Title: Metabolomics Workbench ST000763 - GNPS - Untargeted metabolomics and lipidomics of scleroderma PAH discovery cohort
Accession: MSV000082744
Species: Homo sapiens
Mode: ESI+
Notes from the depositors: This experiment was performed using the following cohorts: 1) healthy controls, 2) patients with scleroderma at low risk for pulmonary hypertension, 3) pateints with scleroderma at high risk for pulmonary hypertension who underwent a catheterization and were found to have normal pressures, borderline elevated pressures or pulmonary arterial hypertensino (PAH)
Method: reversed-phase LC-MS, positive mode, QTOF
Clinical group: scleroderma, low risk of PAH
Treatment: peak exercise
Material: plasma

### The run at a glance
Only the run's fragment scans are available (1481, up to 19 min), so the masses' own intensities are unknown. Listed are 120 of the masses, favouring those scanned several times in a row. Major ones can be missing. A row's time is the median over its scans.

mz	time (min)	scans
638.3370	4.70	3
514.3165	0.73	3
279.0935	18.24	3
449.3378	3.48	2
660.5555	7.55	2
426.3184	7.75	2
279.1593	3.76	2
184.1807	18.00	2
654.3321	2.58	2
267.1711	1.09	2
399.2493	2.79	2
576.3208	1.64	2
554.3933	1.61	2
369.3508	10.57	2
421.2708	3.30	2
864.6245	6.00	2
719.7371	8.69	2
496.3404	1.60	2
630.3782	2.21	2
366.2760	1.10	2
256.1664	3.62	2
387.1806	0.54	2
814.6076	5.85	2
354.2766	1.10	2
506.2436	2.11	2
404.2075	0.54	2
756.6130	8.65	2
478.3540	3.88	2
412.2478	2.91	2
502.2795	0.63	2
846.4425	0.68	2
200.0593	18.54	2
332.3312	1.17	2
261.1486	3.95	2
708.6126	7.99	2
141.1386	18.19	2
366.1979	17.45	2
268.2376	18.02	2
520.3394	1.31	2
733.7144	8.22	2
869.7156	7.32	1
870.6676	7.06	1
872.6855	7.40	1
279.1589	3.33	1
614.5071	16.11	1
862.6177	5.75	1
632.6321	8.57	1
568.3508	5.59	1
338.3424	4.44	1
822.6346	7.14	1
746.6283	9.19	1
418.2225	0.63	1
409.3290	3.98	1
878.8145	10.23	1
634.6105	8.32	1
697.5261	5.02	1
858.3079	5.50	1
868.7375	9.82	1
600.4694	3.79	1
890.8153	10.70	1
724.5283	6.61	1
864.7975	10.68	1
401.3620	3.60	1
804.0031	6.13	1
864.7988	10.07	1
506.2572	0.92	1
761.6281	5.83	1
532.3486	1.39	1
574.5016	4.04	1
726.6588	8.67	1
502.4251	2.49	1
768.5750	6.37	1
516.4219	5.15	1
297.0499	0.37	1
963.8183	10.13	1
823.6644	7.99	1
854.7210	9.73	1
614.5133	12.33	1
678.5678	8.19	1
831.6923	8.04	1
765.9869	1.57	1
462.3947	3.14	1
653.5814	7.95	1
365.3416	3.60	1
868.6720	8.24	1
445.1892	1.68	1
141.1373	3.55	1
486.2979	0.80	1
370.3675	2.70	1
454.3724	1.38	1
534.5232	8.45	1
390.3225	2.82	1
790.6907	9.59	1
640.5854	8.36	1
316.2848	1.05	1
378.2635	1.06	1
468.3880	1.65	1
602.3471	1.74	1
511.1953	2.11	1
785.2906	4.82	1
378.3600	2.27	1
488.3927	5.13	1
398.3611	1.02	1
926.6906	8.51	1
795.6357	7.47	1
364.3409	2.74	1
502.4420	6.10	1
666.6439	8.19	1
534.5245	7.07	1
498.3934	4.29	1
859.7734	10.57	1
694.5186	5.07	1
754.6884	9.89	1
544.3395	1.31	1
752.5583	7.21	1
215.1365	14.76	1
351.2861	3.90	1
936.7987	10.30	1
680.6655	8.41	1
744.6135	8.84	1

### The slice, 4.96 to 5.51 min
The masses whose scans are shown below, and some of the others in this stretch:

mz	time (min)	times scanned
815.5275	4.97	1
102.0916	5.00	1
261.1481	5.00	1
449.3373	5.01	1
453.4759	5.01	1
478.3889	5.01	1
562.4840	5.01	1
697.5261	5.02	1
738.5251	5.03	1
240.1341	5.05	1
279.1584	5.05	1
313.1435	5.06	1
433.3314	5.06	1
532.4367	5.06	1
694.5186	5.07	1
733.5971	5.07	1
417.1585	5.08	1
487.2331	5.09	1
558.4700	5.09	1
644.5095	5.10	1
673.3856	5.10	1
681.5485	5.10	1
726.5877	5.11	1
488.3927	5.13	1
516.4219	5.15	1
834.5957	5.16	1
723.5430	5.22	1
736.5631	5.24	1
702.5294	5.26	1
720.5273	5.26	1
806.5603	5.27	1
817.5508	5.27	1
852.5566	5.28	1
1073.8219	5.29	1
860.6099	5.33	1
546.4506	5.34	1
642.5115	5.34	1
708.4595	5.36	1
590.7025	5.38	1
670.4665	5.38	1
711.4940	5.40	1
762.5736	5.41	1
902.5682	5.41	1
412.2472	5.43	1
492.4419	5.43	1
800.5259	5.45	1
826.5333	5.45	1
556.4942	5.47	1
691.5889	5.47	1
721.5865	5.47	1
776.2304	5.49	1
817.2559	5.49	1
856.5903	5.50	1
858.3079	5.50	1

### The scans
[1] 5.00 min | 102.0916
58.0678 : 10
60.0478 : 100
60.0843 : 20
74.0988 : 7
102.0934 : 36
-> Best ion formula, uncertain: C5H12NO+.

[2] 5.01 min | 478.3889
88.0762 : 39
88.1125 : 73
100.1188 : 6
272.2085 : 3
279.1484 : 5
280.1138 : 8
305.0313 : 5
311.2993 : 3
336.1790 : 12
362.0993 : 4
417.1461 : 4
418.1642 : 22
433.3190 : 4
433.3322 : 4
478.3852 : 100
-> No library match. No formula scored well. Low-mass fragments fit 88.1125 C5H14N+, 88.0762 C4H10NO+.

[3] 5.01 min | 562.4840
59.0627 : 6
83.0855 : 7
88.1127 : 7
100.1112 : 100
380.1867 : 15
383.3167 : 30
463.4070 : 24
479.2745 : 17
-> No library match. No formula scored well. Low-mass fragments fit 100.1112 C6H14N+, 88.1127 C5H14N+, 83.0855 C6H11+.

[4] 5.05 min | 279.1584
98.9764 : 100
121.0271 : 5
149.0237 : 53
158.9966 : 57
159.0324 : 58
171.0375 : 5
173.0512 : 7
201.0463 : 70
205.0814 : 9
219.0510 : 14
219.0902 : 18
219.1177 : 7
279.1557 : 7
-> Likely calcium adduct ion: CaC10H27N2O4+. (p = 0.73)

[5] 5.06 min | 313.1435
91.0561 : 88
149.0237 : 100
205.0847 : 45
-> The ion is C19H21O4+. A better scan would help confirm this.

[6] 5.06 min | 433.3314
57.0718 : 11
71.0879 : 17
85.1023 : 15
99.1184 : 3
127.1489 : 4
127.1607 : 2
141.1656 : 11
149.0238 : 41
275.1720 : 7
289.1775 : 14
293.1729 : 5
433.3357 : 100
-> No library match. No formula scored well. Low-mass fragments fit 127.1489 C9H19+, 85.1023 C6H13+.

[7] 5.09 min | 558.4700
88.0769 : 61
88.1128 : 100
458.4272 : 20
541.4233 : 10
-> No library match. Tentative formulas, best first: C32H64NO6+, score 0.37. Low-mass fragments fit 88.1128 C5H14N+, 88.0769 C4H10NO+.

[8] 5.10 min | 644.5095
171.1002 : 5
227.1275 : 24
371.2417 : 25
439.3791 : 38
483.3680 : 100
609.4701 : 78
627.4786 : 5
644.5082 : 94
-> Best ion formula, uncertain: C36H70NO8+.
Annotated peaks:
  644.5082 C36H70NO8+ precursor
  609.4701 C36H65O7+ loss of H2O + NH3
  483.3680 C28H51O6+
  439.3791 C27H51O4+
  371.2417 C20H35O6+
  227.1275 C12H19O4+

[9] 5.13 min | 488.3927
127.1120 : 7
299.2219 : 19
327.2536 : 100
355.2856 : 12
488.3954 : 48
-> Best ion formula, uncertain: C27H54NO6+.
Annotated peaks:
  488.3954 C27H54NO6+ precursor
  355.2856 C21H39O4+
  327.2536 C19H35O4+
  299.2219 C17H31O4+
  127.1120 C8H15O+

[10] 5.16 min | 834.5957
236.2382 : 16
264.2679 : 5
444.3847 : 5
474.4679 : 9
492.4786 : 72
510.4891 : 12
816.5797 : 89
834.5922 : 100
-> A weak lead: Hex2Cer 32:1;O2, C44H83NO13, [M+H]+. (p = 0.57).
Annotated peaks:
  834.5922 C44H84NO13+ precursor
  816.5797 C44H82NO12+ loss of H2O
  510.4891 C32H64NO3+
  492.4786 C32H62NO2+
  474.4679 C32H60NO+
  444.3847 C29H50NO2+
  264.2679 C18H34N+
  236.2382 C16H30N+

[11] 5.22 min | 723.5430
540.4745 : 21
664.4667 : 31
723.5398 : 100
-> A weak lead: SM 34:2;O2, C39H77N2O6P, [M+Na]+. (p = 0.55).
Annotated peaks:
  723.5398 C39H77N2NaO6P+ precursor
  664.4667 C36H68NNaO6P+ loss of C3H9N
  540.4745 C34H63NNaO2+

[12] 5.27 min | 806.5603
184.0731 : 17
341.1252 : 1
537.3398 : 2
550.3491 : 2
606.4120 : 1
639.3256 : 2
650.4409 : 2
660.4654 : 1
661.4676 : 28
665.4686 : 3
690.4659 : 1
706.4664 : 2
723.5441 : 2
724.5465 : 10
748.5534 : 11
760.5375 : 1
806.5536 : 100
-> Best ion formula, uncertain: C42H81NO11P+. (p = 0.51).
Annotated peaks:
  806.5536 C42H81NO11P+ precursor
  724.5465 C38H79NO9P+ loss of C4H2O2
  706.4664 C36H69NO10P+
  650.4409 C33H65NO9P+
  606.4120 C31H61NO8P+
  550.3491 C27H53NO8P+
  341.1252 C16H21O8+
  184.0731 C5H15NO4P+

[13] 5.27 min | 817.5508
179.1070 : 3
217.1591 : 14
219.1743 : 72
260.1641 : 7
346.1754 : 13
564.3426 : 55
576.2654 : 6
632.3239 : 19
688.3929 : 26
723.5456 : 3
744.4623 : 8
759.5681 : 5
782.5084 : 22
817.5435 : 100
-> Likely formula C48H69N3O7 ([M+NH4]+, ion C48H73N4O7+). (p = 0.74).
Annotated peaks:
  817.5435 C48H73N4O7+ precursor
  782.5084 C48H68N3O6+ loss of H2O + NH3
  744.4623 C44H62N3O7+ loss of C4H11N
  688.3929 C40H54N3O7+
  564.3426 C33H46N3O5+
  346.1754 C18H24N3O4+
  260.1641 C16H22NO2+
  219.1743 C15H23O+
  217.1591 C15H21O+
  179.1070 C11H15O2+
Structure candidates for C48H69N3O7 [M+NH4]+, most likely first:
  CC(C)(C)c1cc(Cn2c(=O)n(Cc3cc(C(C)(C)C)c(O)c(C(C)(C)C)c3)c(=O)n(C(O)c3cc(C(C)(C)C)c(O)c(C(C)(C)C)c3)c2=O)cc(C(C)(C)C)c1O (in silico): 0.12
  CC(C)(C)c1cc(Cn2c(=O)n(Cc3cc(C(C)(C)C)c(O)c(C(C)(C)C)c3)c(=O)n(Cc3cc(C(C)(C)C)c(O)c(C(C)(C)CO)c3)c2=O)cc(C(C)(C)C)c1O (in silico): 0.04
  other: 0.84

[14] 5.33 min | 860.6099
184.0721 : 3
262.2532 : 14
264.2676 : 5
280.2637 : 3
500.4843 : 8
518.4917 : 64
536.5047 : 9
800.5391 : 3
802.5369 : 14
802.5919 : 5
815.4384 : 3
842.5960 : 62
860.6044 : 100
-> A weak lead: Hex2Cer 34:2;O2, C46H85NO13, [M+H]+. (p = 0.80).
Annotated peaks:
  860.6044 C46H86NO13+ precursor
  842.5960 C46H84NO12+ loss of H2O
  802.5369 C42H76NO13+ loss of C4H10
  536.5047 C34H66NO3+
  518.4917 C34H64NO2+
  500.4843 C34H62NO+
  280.2637 C18H34NO+
  264.2676 C18H34N+
  262.2532 C18H32N+

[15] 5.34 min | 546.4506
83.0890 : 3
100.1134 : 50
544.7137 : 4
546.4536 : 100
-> Best ion formula, uncertain: C34H60NO4+. A better scan would help confirm this.

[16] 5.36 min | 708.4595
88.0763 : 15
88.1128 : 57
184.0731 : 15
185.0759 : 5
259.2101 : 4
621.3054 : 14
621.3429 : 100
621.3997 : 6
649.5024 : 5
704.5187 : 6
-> Best ion formula, uncertain: C39H67NO8P+.

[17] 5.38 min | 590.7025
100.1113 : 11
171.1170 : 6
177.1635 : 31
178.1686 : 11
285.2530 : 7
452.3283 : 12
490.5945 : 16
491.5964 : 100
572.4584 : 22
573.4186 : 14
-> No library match. No formula scored well. Low-mass fragments fit 171.1170 C13H15+, 100.1113 C6H14N+.

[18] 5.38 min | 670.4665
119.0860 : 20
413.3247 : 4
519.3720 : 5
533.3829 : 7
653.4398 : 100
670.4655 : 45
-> Likely formula C40H60O7 ([M+NH4]+, ion C40H64NO7+). (p = 0.79).
Annotated peaks:
  670.4655 C40H64NO7+ precursor
  653.4398 C40H61O7+ loss of NH3
  533.3829 C32H53O6+
  413.3247 C24H45O5+
  119.0860 C9H11+

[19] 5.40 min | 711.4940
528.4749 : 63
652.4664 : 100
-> Best ion formula, uncertain: C42H67N2O7+. This ion alone may not settle the call. (p = 0.81).
Annotated peaks:
  652.4664 C41H64O6+•

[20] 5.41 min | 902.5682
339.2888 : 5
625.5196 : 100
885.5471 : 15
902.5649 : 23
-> Likely formula C47H81O13P ([M+NH4]+, ion C47H85NO13P+). (p = 0.82).
Annotated peaks:
  885.5471 C47H82O13P+ loss of NH3
  339.2888 C21H39O3+

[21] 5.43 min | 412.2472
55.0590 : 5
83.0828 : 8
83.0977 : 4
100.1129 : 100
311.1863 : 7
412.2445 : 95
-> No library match. Tentative formulas, best first: C18H39NO7P+, score 0.10. Low-mass fragments fit 100.1129 C6H14N+.

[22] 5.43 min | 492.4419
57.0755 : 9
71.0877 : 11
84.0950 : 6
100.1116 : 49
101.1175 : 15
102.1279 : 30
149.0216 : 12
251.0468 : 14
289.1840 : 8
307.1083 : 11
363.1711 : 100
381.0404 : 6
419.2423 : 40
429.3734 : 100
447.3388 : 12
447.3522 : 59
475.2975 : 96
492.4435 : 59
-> Best ion formula, uncertain: C31H58NO3+. A better scan would help confirm this.

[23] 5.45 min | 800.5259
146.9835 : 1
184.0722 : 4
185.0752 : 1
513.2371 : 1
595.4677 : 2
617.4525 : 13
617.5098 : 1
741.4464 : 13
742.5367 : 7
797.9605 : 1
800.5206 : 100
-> A weak lead: PC 36:6, C44H76NO8P, [M+Na]+. (p = 0.59).
Annotated peaks:
  800.5206 C44H76NNaO8P+ precursor
  741.4464 C41H67NaO8P+ loss of C3H9N
  513.2371 C27H39NaO6P+
  146.9835 C4H4O4P+

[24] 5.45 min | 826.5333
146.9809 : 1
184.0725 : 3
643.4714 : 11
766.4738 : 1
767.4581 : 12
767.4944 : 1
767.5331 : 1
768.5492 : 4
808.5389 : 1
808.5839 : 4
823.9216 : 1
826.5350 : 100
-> Best ion formula, uncertain: C46H78NNaO8P+. This ion alone may not settle the call.

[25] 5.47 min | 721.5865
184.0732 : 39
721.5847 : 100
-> Likely formula C39H81N2O7P ([M+H]+, ion C39H82N2O7P+). (p = 0.85).
Annotated peaks:
  721.5847 C39H82N2O7P+ precursor
  184.0732 C5H15NO4P+

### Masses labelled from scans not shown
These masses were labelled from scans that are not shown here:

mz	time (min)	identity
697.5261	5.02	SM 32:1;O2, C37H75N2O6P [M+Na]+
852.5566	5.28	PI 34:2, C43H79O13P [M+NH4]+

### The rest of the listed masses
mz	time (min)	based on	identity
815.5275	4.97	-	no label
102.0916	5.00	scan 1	tentatively C5H12NO+
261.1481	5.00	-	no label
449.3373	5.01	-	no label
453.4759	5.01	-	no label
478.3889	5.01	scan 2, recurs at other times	no label (perhaps background, or a peak's tail)
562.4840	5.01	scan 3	no label
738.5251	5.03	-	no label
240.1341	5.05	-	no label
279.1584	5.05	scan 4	probably a calcium adduct ion
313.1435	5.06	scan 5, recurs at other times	probably C19H21O4+ (perhaps background, or a peak's tail)
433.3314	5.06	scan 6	no label
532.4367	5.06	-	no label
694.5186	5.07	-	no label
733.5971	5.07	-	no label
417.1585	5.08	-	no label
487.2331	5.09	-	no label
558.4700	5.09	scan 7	no label
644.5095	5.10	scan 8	tentatively C36H70NO8+
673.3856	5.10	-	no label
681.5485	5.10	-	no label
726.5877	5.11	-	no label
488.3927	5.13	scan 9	tentatively C27H54NO6+
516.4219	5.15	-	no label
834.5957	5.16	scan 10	tentatively Hex2Cer 32:1;O2, C44H83NO13 [M+H]+
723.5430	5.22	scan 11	tentatively SM 34:2;O2, C39H77N2O6P [M+Na]+
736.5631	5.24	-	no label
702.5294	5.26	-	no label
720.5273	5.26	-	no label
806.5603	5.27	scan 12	tentatively C42H81NO11P+
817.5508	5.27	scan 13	probably C48H69N3O7 [M+NH4]+
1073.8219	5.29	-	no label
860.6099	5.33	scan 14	tentatively Hex2Cer 34:2;O2, C46H85NO13 [M+H]+
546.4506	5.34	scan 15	tentatively C34H60NO4+
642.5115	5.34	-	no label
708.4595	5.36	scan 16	tentatively C39H67NO8P+
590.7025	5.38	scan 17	no label
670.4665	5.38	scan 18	probably C40H60O7 [M+NH4]+
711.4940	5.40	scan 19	tentatively C42H67N2O7+
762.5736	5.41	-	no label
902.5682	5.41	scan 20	probably C47H81O13P [M+NH4]+
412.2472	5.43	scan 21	no label
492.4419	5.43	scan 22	tentatively C31H58NO3+
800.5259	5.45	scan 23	tentatively PC 36:6, C44H76NO8P [M+Na]+
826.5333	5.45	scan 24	tentatively C46H78NNaO8P+
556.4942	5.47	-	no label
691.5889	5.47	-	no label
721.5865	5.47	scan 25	probably C39H81N2O7P [M+H]+
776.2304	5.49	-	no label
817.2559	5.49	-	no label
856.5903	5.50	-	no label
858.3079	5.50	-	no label